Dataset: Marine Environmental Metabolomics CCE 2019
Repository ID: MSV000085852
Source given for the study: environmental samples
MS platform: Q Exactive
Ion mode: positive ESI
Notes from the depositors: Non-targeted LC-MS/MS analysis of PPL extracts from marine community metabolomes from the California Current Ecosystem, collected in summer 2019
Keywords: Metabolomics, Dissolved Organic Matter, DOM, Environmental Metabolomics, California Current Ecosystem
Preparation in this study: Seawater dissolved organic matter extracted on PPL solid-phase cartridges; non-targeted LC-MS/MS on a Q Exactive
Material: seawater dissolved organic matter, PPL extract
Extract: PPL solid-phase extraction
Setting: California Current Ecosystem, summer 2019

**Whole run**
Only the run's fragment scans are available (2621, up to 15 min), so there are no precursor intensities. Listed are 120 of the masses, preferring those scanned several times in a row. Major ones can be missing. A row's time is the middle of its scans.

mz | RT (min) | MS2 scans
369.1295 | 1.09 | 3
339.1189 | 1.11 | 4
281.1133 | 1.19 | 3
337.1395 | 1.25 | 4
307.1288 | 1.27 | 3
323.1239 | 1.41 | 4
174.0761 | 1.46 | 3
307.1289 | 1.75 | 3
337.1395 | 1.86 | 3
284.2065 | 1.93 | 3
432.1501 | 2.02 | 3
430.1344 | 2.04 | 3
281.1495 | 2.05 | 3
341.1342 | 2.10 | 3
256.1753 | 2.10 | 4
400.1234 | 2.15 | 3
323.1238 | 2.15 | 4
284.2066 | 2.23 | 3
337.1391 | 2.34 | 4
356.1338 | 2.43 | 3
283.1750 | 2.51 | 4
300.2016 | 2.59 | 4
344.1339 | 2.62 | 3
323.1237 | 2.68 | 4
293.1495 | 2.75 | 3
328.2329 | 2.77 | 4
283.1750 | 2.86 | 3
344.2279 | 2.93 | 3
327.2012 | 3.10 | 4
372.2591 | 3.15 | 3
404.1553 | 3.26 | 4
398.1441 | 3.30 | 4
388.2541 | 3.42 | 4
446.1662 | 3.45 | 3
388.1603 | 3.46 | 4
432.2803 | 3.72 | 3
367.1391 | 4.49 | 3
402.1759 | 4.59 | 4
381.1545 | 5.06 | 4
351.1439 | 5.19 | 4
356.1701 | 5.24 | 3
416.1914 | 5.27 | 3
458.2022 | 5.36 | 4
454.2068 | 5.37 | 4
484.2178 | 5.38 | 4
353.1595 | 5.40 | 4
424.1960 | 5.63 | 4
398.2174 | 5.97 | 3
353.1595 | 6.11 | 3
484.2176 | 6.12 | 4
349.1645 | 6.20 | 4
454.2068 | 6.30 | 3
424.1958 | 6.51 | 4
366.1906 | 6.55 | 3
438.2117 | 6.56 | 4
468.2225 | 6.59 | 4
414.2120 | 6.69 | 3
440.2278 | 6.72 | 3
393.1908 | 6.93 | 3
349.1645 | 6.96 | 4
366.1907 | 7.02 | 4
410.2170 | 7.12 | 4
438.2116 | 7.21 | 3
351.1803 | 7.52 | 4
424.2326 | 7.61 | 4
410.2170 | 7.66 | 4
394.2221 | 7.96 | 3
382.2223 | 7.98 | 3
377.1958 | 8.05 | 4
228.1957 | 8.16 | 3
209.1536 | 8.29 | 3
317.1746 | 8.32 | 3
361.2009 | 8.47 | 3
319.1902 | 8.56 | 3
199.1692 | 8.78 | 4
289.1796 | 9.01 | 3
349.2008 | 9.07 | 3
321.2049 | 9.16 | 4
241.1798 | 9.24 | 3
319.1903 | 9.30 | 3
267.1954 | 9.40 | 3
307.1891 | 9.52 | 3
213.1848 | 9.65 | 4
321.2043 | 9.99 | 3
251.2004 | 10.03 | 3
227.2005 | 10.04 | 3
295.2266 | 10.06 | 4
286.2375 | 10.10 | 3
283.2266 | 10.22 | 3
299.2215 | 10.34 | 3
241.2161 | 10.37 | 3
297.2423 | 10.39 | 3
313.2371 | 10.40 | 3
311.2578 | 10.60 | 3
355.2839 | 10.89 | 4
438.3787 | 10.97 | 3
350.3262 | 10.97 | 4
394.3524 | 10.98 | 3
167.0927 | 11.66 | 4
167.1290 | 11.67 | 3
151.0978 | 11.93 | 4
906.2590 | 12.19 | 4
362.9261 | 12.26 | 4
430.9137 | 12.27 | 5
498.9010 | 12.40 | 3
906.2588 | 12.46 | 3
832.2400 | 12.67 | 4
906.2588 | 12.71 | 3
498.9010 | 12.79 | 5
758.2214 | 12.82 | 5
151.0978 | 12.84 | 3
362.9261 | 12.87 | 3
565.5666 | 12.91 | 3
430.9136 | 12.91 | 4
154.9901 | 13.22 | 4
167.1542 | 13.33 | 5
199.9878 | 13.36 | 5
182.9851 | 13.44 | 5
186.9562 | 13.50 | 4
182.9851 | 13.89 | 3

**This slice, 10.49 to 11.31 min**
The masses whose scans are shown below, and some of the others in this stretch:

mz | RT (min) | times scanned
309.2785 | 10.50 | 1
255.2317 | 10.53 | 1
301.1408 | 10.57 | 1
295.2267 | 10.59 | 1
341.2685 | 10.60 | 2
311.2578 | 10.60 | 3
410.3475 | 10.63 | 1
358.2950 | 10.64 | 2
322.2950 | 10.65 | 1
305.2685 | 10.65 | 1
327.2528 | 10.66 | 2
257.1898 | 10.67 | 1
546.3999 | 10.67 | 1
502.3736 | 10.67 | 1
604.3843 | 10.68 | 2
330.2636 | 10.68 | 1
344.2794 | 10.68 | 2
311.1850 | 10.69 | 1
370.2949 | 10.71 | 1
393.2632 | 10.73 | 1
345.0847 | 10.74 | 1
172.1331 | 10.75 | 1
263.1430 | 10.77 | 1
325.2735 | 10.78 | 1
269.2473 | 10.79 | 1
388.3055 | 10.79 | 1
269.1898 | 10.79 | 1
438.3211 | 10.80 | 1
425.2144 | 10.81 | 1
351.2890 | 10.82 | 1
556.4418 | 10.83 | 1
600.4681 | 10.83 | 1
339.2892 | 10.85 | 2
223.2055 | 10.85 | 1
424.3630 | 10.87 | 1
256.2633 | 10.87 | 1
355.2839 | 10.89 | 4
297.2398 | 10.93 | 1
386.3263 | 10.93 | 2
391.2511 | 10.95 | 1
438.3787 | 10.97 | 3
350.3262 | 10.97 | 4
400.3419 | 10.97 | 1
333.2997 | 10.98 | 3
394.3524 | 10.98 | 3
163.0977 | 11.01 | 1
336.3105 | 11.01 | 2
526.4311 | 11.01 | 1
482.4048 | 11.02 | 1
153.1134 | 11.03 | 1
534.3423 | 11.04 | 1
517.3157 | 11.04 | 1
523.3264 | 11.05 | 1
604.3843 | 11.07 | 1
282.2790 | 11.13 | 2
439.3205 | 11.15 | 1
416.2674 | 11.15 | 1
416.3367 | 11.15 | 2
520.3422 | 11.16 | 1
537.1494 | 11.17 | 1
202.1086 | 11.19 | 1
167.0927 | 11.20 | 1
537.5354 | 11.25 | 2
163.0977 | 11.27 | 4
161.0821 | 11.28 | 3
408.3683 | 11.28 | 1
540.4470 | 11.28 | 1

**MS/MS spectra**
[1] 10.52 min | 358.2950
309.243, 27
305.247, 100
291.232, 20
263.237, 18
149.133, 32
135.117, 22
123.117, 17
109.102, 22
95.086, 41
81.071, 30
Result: Composition C20H40NO4+; not identified further. (p = 1.00).
Assigned peaks: m/z 81.071 C6H9+ | m/z 95.086 C7H11+ | m/z 109.102 C8H13+ | m/z 123.117 C9H15+ | m/z 135.117 C10H15+ | m/z 149.133 C11H17+ | m/z 263.237 C18H31O+ | m/z 305.247 C20H33O2+ | m/z 309.243 C19H33O3+

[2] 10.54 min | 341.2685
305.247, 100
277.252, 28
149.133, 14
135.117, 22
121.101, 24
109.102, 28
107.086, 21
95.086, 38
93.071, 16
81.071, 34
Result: Composition C20H37O4+; not identified further. (p = 1.00).
Assigned peaks: m/z 81.071 C6H9+ | m/z 93.071 C7H9+ | m/z 95.086 C7H11+ | m/z 107.086 C8H11+ | m/z 109.102 C8H13+ | m/z 121.101 C9H13+ | m/z 135.117 C10H15+ | m/z 149.133 C11H17+ | m/z 305.247 C20H33O2+

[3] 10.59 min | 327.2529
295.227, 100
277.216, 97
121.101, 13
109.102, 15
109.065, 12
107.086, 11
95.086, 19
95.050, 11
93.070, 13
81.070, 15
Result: Ion C19H35O4+, likely [M+H]+ of C19H34O4; structure open. (p = 0.97). Likely class: Fatty Acyls.
Assigned peaks: m/z 81.070 C6H9+ | m/z 93.070 C7H9+ | m/z 95.050 C6H7O+ | m/z 95.086 C7H11+ | m/z 107.086 C8H11+ | m/z 109.065 C7H9O+ | m/z 109.102 C8H13+ | m/z 121.101 C9H13+ | m/z 277.216 C18H29O2+ | m/z 295.227 C18H31O3+
Possible structures for C19H34O4 [M+H]+ (probability): methyl 9,12-dioxooctadecanoate, CCCCCCC(=O)CCC(=O)CCCCCCCC(=O)OC: 0.22 | methyl 8,11-dioxooctadecanoate, CCCCCCCC(=O)CCC(=O)CCCCCCC(=O)OC: 0.03 | not listed: 0.75

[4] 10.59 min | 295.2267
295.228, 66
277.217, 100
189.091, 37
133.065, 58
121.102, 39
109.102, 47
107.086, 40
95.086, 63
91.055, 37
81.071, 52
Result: Composition C18H31O3+; not identified further. (p = 1.00).
Assigned peaks: m/z 81.071 C6H9+ | m/z 91.055 C7H7+ | m/z 95.086 C7H11+ | m/z 107.086 C8H11+ | m/z 109.102 C8H13+ | m/z 121.102 C9H13+ | m/z 133.065 C9H9O+ | m/z 277.217 C18H29O2+ | m/z 295.228 precursor

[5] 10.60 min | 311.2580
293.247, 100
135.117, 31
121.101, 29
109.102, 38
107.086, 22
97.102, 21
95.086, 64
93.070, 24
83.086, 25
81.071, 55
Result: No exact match. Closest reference: FA 20:2 ([M+H]+ 309.2788), shifted by +1.9793 (+O -CH2). That gives C19H34O3 ([M+H]+). The link is tentative.
Assigned peaks: m/z 81.071 C6H9+ | m/z 83.086 C6H11+ | m/z 93.070 C7H9+ | m/z 95.086 C7H11+ | m/z 97.102 C7H13+ | m/z 107.086 C8H11+ | m/z 109.102 C8H13+ | m/z 121.101 C9H13+ | m/z 135.117 C10H15+ | m/z 293.247 C19H33O2+

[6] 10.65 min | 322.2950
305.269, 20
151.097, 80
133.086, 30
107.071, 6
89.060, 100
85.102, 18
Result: [M+NH4]+ of C17H36O4; a weak lead is 2-[2-(2-undecoxyethoxy)ethoxy]ethanol, CCCCCCCCCCCOCCOCCOCCO or something close to it. (p = 0.69). Likely class: Organooxygen compounds.
Assigned peaks: m/z 85.102 C6H13+ | m/z 107.071 C4H11O3+ | m/z 151.097 C6H15O4+ | m/z 305.269 C17H37O4+

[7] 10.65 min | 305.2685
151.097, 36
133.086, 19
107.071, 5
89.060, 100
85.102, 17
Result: Elutes with scan 6, and the two masses fit one molecule, C17H36O4, as [M+NH4]+ there and [M+H]+ here. That would make the ion C17H37O4+.
Assigned peaks: m/z 85.102 C6H13+ | m/z 107.071 C4H11O3+ | m/z 151.097 C6H15O4+

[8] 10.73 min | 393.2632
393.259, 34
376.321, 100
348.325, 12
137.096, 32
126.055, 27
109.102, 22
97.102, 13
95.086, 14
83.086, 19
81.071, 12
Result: Composition C23H37O5+; not identified further. A better scan would help confirm this.

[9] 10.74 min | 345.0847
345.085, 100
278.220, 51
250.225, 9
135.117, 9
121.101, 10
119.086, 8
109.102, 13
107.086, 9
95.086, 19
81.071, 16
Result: Low-mass fragments fit 135.117 C10H15+, 121.101 C9H13+, 119.086 C9H11+, 109.102 C8H13+, 107.086 C8H11+, 95.086 C7H11+, 81.071 C6H9+. No formula scored well. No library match.

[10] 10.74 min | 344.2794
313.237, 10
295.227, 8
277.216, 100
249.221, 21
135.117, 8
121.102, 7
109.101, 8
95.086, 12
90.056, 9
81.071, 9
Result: Appears at about the same time as scan 3, and the two masses fit one molecule, C19H34O4, as [M+H]+ there and [M+NH4]+ here. The ion is then C19H38NO4+.
Assigned peaks: m/z 81.071 C6H9+ | m/z 95.086 C7H11+ | m/z 109.101 C8H13+ | m/z 121.102 C9H13+ | m/z 135.117 C10H15+ | m/z 249.221 C17H29O+ | m/z 277.216 C18H29O2+ | m/z 295.227 C18H31O3+ | m/z 313.237 C18H33O4+

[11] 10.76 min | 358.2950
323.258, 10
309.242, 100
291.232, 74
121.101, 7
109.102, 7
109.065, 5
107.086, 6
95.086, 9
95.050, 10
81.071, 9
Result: Ion C20H40NO4+, likely [M+NH4]+ of C20H36O4; structure open.

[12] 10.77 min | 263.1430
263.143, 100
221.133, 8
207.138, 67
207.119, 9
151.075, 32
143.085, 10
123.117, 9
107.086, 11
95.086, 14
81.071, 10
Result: Composition C19H19O+; not identified further. A better scan would help confirm this.

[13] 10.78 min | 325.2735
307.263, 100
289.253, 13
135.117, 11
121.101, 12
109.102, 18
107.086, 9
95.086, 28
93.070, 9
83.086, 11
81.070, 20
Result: Composition C20H37O3+; not identified further. (p = 0.99).
Assigned peaks: m/z 81.070 C6H9+ | m/z 83.086 C6H11+ | m/z 93.070 C7H9+ | m/z 95.086 C7H11+ | m/z 107.086 C8H11+ | m/z 109.102 C8H13+ | m/z 121.101 C9H13+ | m/z 135.117 C10H15+ | m/z 289.253 C20H33O+

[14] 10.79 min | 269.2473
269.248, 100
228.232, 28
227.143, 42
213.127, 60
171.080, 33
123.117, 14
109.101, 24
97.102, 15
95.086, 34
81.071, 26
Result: Composition C17H33O2+; not identified further. (p = 1.00).
Assigned peaks: m/z 81.071 C6H9+ | m/z 95.086 C7H11+ | m/z 97.102 C7H13+ | m/z 109.101 C8H13+ | m/z 123.117 C9H15+ | m/z 269.248 precursor

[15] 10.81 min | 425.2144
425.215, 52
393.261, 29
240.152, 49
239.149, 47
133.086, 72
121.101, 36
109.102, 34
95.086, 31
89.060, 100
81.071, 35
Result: Ion C20H34NaO8+, likely [M+Na]+ of C20H34O8; structure open. A better scan would help confirm this. (p = 0.81).
Assigned peaks: m/z 81.071 C6H9+ | m/z 89.060 C4H9O2+ | m/z 95.086 C7H11+ | m/z 109.102 C8H13+ | m/z 121.101 C9H13+ | m/z 239.149 C10H23O6+ | m/z 240.152 C17H20O+• | m/z 425.215 precursor

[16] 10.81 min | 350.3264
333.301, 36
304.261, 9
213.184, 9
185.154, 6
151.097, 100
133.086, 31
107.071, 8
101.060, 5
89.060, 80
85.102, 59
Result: [M+NH4]+ of C19H40O4; a weak lead is 2-[2-(2-tridecoxyethoxy)ethoxy]ethanol, CCCCCCCCCCCCCOCCOCCOCCO or something close to it. (p = 0.56).
Assigned peaks: m/z 85.102 C6H13+ | m/z 101.060 C5H9O2+ | m/z 107.071 C4H11O3+ | m/z 151.097 C6H15O4+ | m/z 185.154 C11H21O2+ | m/z 333.301 C19H41O4+

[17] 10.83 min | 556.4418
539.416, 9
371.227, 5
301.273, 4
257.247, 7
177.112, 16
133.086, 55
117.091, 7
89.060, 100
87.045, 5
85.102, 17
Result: [M+NH4]+ of C28H58O9; a weak lead is Octaethylene glycol monododecyl ether, CCCCCCCCCCCCOCCOCCOCCOCCOCCOCCOCCOCCO or something close to it. (p = 0.53). Likely class: Organooxygen compounds.
Assigned peaks: m/z 85.102 C6H13+ | m/z 87.045 C4H7O2+ | m/z 89.060 C4H9O2+ | m/z 117.091 C6H13O2+ | m/z 177.112 C8H17O4+ | m/z 257.247 C16H33O2+ | m/z 539.416 C28H59O9+
Possible structures for C28H58O9 [M+NH4]+ (probability): Octaethylene glycol monododecyl ether, CCCCCCCCCCCCOCCOCCOCCOCCOCCOCCOCCOCCO: 0.35 | not listed: 0.65

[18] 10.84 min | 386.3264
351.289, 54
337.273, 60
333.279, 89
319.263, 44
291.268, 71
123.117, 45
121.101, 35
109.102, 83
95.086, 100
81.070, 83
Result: Ion C22H44NO4+, likely [M+NH4]+ of C22H40O4; structure open. (p = 0.97).
Assigned peaks: m/z 81.070 C6H9+ | m/z 95.086 C7H11+ | m/z 109.102 C8H13+ | m/z 121.101 C9H13+ | m/z 123.117 C9H15+ | m/z 319.263 C21H35O2+ | m/z 333.279 C22H37O2+

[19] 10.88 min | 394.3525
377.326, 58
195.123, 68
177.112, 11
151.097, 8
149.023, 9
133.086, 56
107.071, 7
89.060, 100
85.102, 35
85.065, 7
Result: Ion C21H48NO5+, likely [M+NH4]+ of C21H44O5; structure open. (p = 0.98). Likely class: Organooxygen compounds.
Assigned peaks: m/z 85.065 C5H9O+ | m/z 85.102 C6H13+ | m/z 107.071 C4H11O3+ | m/z 151.097 C6H15O4+ | m/z 195.123 C8H19O5+
Possible structures for C21H44O5 [M+NH4]+ (probability): 2-[2-[2-(2-tridecoxyethoxy)ethoxy]ethoxy]ethanol, CCCCCCCCCCCCCOCCOCCOCCOCCO: 0.39 | 2-[2-[2-[2-(11-methyldodecoxy)ethoxy]ethoxy]ethoxy]ethanol, CC(C)CCCCCCCCCCOCCOCCOCCOCCO: 0.11 | CCCCCCCCCC(C)CCOCCOCCOCCOCCO (in silico): 0.03 | not listed: 0.47

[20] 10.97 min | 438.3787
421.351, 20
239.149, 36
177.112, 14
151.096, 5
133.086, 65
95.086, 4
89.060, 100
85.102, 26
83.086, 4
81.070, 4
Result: Ion C23H52NO6+, likely [M+NH4]+ of C23H48O6; structure open. (p = 0.97). Likely class: Organooxygen compounds.
Assigned peaks: m/z 81.070 C6H9+ | m/z 83.086 C6H11+ | m/z 85.102 C6H13+ | m/z 95.086 C7H11+ | m/z 151.096 C6H15O4+ | m/z 239.149 C10H23O6+

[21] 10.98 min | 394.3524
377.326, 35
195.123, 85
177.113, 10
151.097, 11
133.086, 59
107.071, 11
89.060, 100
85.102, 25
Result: Ion C21H48NO5+, likely [M+NH4]+ of C21H44O5; structure open. (p = 0.96). Likely class: Organooxygen compounds.
Assigned peaks: m/z 85.102 C6H13+ | m/z 107.071 C4H11O3+ | m/z 151.097 C6H15O4+ | m/z 195.123 C8H19O5+ | m/z 377.326 C21H45O5+
Possible structures for C21H44O5 [M+NH4]+ (probability): 2-[2-[2-(2-tridecoxyethoxy)ethoxy]ethoxy]ethanol, CCCCCCCCCCCCCOCCOCCOCCOCCO: 0.13 | 2-[2-[2-(2-tridecan-7-yloxyethoxy)ethoxy]ethoxy]ethanol, CCCCCCC(CCCCCC)OCCOCCOCCOCCO: 0.06 | CCCCCCCCCCCC(C)OCCOCCOCCOCCO (in silico): 0.04 | not listed: 0.77

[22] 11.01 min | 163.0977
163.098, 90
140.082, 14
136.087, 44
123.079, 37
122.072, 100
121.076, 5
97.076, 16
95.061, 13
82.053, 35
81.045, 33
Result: Composition C8H11N4+; not identified further. (p = 1.00).
Assigned peaks: m/z 81.045 C4H5N2+ | m/z 95.061 C5H7N2+ | m/z 97.076 C5H9N2+ | m/z 121.076 C7H9N2+ | m/z 122.072 C6H8N3+ | m/z 123.079 C6H9N3+• | m/z 136.087 C7H10N3+ | m/z 163.098 precursor

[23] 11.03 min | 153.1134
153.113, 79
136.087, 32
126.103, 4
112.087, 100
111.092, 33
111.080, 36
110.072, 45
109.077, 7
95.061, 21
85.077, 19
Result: Composition C7H13N4+; not identified further. (p = 1.00).
Assigned peaks: m/z 85.077 C4H9N2+ | m/z 95.061 C5H7N2+ | m/z 109.077 C6H9N2+ | m/z 110.072 C5H8N3+ | m/z 111.092 C6H11N2+ | m/z 112.087 C5H10N3+ | m/z 126.103 C6H12N3+ | m/z 136.087 C7H10N3+ | m/z 153.113 precursor

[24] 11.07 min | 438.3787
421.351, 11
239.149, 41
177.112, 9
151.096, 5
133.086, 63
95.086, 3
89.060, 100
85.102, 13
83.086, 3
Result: Ion C23H52NO6+, likely [M+NH4]+ of C23H48O6; structure open. (p = 0.97). Likely class: Organooxygen compounds.
Assigned peaks: m/z 85.102 C6H13+ | m/z 151.096 C6H15O4+ | m/z 239.149 C10H23O6+

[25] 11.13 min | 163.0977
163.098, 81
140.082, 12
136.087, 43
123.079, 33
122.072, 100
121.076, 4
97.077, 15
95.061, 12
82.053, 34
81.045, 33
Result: Composition C8H11N4+; not identified further. (p = 1.00).
Assigned peaks: m/z 81.045 C4H5N2+ | m/z 95.061 C5H7N2+ | m/z 97.077 C5H9N2+ | m/z 121.076 C7H9N2+ | m/z 122.072 C6H8N3+ | m/z 123.079 C6H9N3+• | m/z 136.087 C7H10N3+ | m/z 163.098 precursor

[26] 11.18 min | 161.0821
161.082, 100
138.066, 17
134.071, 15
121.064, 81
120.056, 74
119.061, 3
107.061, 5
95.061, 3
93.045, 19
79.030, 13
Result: Composition C8H9N4+; not identified further. (p = 1.00).
Assigned peaks: m/z 79.030 C4H3N2+ | m/z 93.045 C5H5N2+ | m/z 107.061 C6H7N2+ | m/z 120.056 C6H6N3+ | m/z 121.064 C6H7N3+• | m/z 134.071 C7H8N3+ | m/z 161.082 precursor

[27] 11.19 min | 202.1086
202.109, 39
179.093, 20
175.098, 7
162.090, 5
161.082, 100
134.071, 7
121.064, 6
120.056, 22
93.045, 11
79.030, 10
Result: Composition C10H12N5+; not identified further. (p = 0.99).
Assigned peaks: m/z 79.030 C4H3N2+ | m/z 93.045 C5H5N2+ | m/z 120.056 C6H6N3+ | m/z 134.071 C7H8N3+ | m/z 161.082 C8H9N4+ | m/z 175.098 C9H11N4+ | m/z 202.109 precursor

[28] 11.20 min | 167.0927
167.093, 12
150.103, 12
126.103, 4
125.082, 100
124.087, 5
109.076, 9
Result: Ion C7H11N4O+, likely [M+H]+ of C7H10N4O; structure open. (p = 0.93). Likely class: Organonitrogen compounds.
Assigned peaks: m/z 109.076 C6H9N2+ | m/z 124.087 C6H10N3+ | m/z 125.082 C5H9N4+ | m/z 167.093 precursor
Possible structures for C7H10N4O [M+H]+ (probability): CC(=O)Nc1nc(C)nc(C)n1 (in silico): 0.06 | CC(=O)Nc1nnc(C)c(C)n1 (in silico): 0.05 | N-[6-(methylamino)pyrimidin-4-yl]acetamide, CNc1cc(NC(C)=O)ncn1: 0.04 | not listed: 0.85

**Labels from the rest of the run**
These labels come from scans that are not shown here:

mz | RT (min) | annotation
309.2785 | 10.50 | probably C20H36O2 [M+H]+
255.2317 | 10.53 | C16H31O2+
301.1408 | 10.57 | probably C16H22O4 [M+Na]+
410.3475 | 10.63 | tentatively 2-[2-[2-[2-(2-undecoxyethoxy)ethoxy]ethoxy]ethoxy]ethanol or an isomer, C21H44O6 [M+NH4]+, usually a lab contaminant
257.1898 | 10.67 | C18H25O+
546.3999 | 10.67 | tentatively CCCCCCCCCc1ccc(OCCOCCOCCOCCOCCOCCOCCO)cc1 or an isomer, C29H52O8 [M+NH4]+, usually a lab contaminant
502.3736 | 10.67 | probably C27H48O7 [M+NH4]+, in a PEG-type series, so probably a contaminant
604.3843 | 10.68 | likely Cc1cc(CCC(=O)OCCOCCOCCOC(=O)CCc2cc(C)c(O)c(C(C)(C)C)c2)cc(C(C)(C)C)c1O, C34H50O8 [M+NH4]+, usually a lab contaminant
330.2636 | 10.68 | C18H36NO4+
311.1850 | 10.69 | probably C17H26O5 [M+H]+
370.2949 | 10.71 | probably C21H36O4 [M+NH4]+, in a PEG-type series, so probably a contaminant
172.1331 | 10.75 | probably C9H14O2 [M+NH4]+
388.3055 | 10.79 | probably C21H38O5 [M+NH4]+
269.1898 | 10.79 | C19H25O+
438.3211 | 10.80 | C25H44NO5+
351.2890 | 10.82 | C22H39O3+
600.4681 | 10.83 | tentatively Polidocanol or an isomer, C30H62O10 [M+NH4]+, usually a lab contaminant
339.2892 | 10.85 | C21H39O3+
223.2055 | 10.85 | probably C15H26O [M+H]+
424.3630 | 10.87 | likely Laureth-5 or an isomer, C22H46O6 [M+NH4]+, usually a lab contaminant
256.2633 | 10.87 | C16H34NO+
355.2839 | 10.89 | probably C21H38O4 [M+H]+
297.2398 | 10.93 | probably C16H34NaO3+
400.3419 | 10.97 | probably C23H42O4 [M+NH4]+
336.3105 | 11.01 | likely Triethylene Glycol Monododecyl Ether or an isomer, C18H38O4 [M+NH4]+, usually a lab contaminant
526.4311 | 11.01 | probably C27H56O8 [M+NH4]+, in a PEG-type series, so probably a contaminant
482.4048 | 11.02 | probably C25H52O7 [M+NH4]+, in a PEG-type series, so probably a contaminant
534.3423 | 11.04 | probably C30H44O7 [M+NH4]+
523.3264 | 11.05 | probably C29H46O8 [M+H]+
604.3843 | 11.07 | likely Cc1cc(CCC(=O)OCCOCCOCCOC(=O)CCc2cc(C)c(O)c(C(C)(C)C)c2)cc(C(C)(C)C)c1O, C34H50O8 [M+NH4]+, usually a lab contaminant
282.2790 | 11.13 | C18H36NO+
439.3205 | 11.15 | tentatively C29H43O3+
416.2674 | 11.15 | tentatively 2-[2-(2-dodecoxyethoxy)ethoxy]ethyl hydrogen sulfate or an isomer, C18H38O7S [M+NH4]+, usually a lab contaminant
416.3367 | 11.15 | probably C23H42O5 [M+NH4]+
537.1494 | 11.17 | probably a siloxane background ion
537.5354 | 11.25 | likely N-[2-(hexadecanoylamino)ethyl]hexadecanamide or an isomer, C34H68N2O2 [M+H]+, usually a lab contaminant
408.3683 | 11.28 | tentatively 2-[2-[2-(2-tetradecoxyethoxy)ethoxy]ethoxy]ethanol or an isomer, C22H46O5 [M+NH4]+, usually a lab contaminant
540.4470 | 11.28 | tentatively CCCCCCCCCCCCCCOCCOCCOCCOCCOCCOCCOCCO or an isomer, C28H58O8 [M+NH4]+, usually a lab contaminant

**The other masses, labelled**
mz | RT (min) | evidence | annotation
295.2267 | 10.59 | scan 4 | C18H31O3+
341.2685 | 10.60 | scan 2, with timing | probably [M+H]+ of the molecule that gives 358.2950 (C20H36O4)
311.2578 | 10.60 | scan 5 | probably C19H34O3 [M+H]+
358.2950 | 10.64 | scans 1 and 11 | probably C20H36O4 [M+NH4]+
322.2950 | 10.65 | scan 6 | tentatively 2-[2-(2-undecoxyethoxy)ethoxy]ethanol or an isomer, C17H36O4 [M+NH4]+, usually a lab contaminant
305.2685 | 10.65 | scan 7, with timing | probably [M+H]+ of the molecule that gives 322.2950 (tentatively 2-[2-(2-undecoxyethoxy)ethoxy]ethanol or an isomer), usually a lab contaminant
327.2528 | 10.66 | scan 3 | probably C19H34O4 [M+H]+
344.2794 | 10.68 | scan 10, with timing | probably [M+NH4]+ of the molecule that gives 327.2528 (C19H34O4)
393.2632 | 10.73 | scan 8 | probably C23H37O5+
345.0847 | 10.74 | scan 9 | unlabelled
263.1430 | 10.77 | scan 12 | probably C19H19O+
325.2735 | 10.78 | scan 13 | C20H37O3+
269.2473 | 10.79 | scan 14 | C17H33O2+
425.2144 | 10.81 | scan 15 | probably C20H34O8 [M+Na]+
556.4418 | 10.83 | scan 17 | tentatively Octaethylene glycol monododecyl ether or an isomer, C28H58O9 [M+NH4]+, usually a lab contaminant
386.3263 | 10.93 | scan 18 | probably C22H40O4 [M+NH4]+
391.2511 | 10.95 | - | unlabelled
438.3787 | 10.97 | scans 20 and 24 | probably C23H48O6 [M+NH4]+, in a PEG-type series, so probably a contaminant
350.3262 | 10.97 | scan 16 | tentatively 2-[2-(2-tridecoxyethoxy)ethoxy]ethanol or an isomer, C19H40O4 [M+NH4]+, usually a lab contaminant
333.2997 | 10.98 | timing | probably [M+H]+ of the molecule that gives 350.3262 (tentatively 2-[2-(2-tridecoxyethoxy)ethoxy]ethanol or an isomer), usually a lab contaminant
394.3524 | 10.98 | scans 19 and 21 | probably C21H44O5 [M+NH4]+, in a PEG-type series, so probably a contaminant
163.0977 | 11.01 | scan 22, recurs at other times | C8H11N4+ (perhaps background, or a peak's tail)
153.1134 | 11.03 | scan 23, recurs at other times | C7H13N4+ (perhaps background, or a peak's tail)
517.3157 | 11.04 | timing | probably [M+H]+ of the molecule that gives 534.3423 (C30H44O7)
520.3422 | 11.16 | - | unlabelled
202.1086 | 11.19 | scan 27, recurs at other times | C10H12N5+ (perhaps background, or a peak's tail)
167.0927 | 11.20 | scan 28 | probably C7H10N4O [M+H]+
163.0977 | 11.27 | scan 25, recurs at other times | C8H11N4+ (perhaps background, or a peak's tail)
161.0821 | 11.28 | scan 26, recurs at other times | C8H9N4+ (perhaps background, or a peak's tail)

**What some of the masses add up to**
- At 10.64 min, 2 masses probably come from one molecule, C20H36O4: 358.2950 [M+NH4]+ and 341.2685 [M+H]+.
- At 10.65 min, 2 masses probably come from one molecule, tentatively 2-[2-(2-undecoxyethoxy)ethoxy]ethanol or an isomer (C17H36O4), usually a lab contaminant: 322.2950 [M+NH4]+ and 305.2685 [M+H]+.
- At 10.66 min, 2 masses probably come from one molecule, C19H34O4: 327.2528 [M+H]+ and 344.2794 [M+NH4]+.
- At 10.97 min, 2 masses probably come from one molecule, tentatively 2-[2-(2-tridecoxyethoxy)ethoxy]ethanol or an isomer (C19H40O4), usually a lab contaminant: 350.3262 [M+NH4]+ and 333.2997 [M+H]+.
- At 11.04 min, 2 masses probably come from one molecule, C30H44O7: 534.3423 [M+NH4]+ and 517.3157 [M+H]+.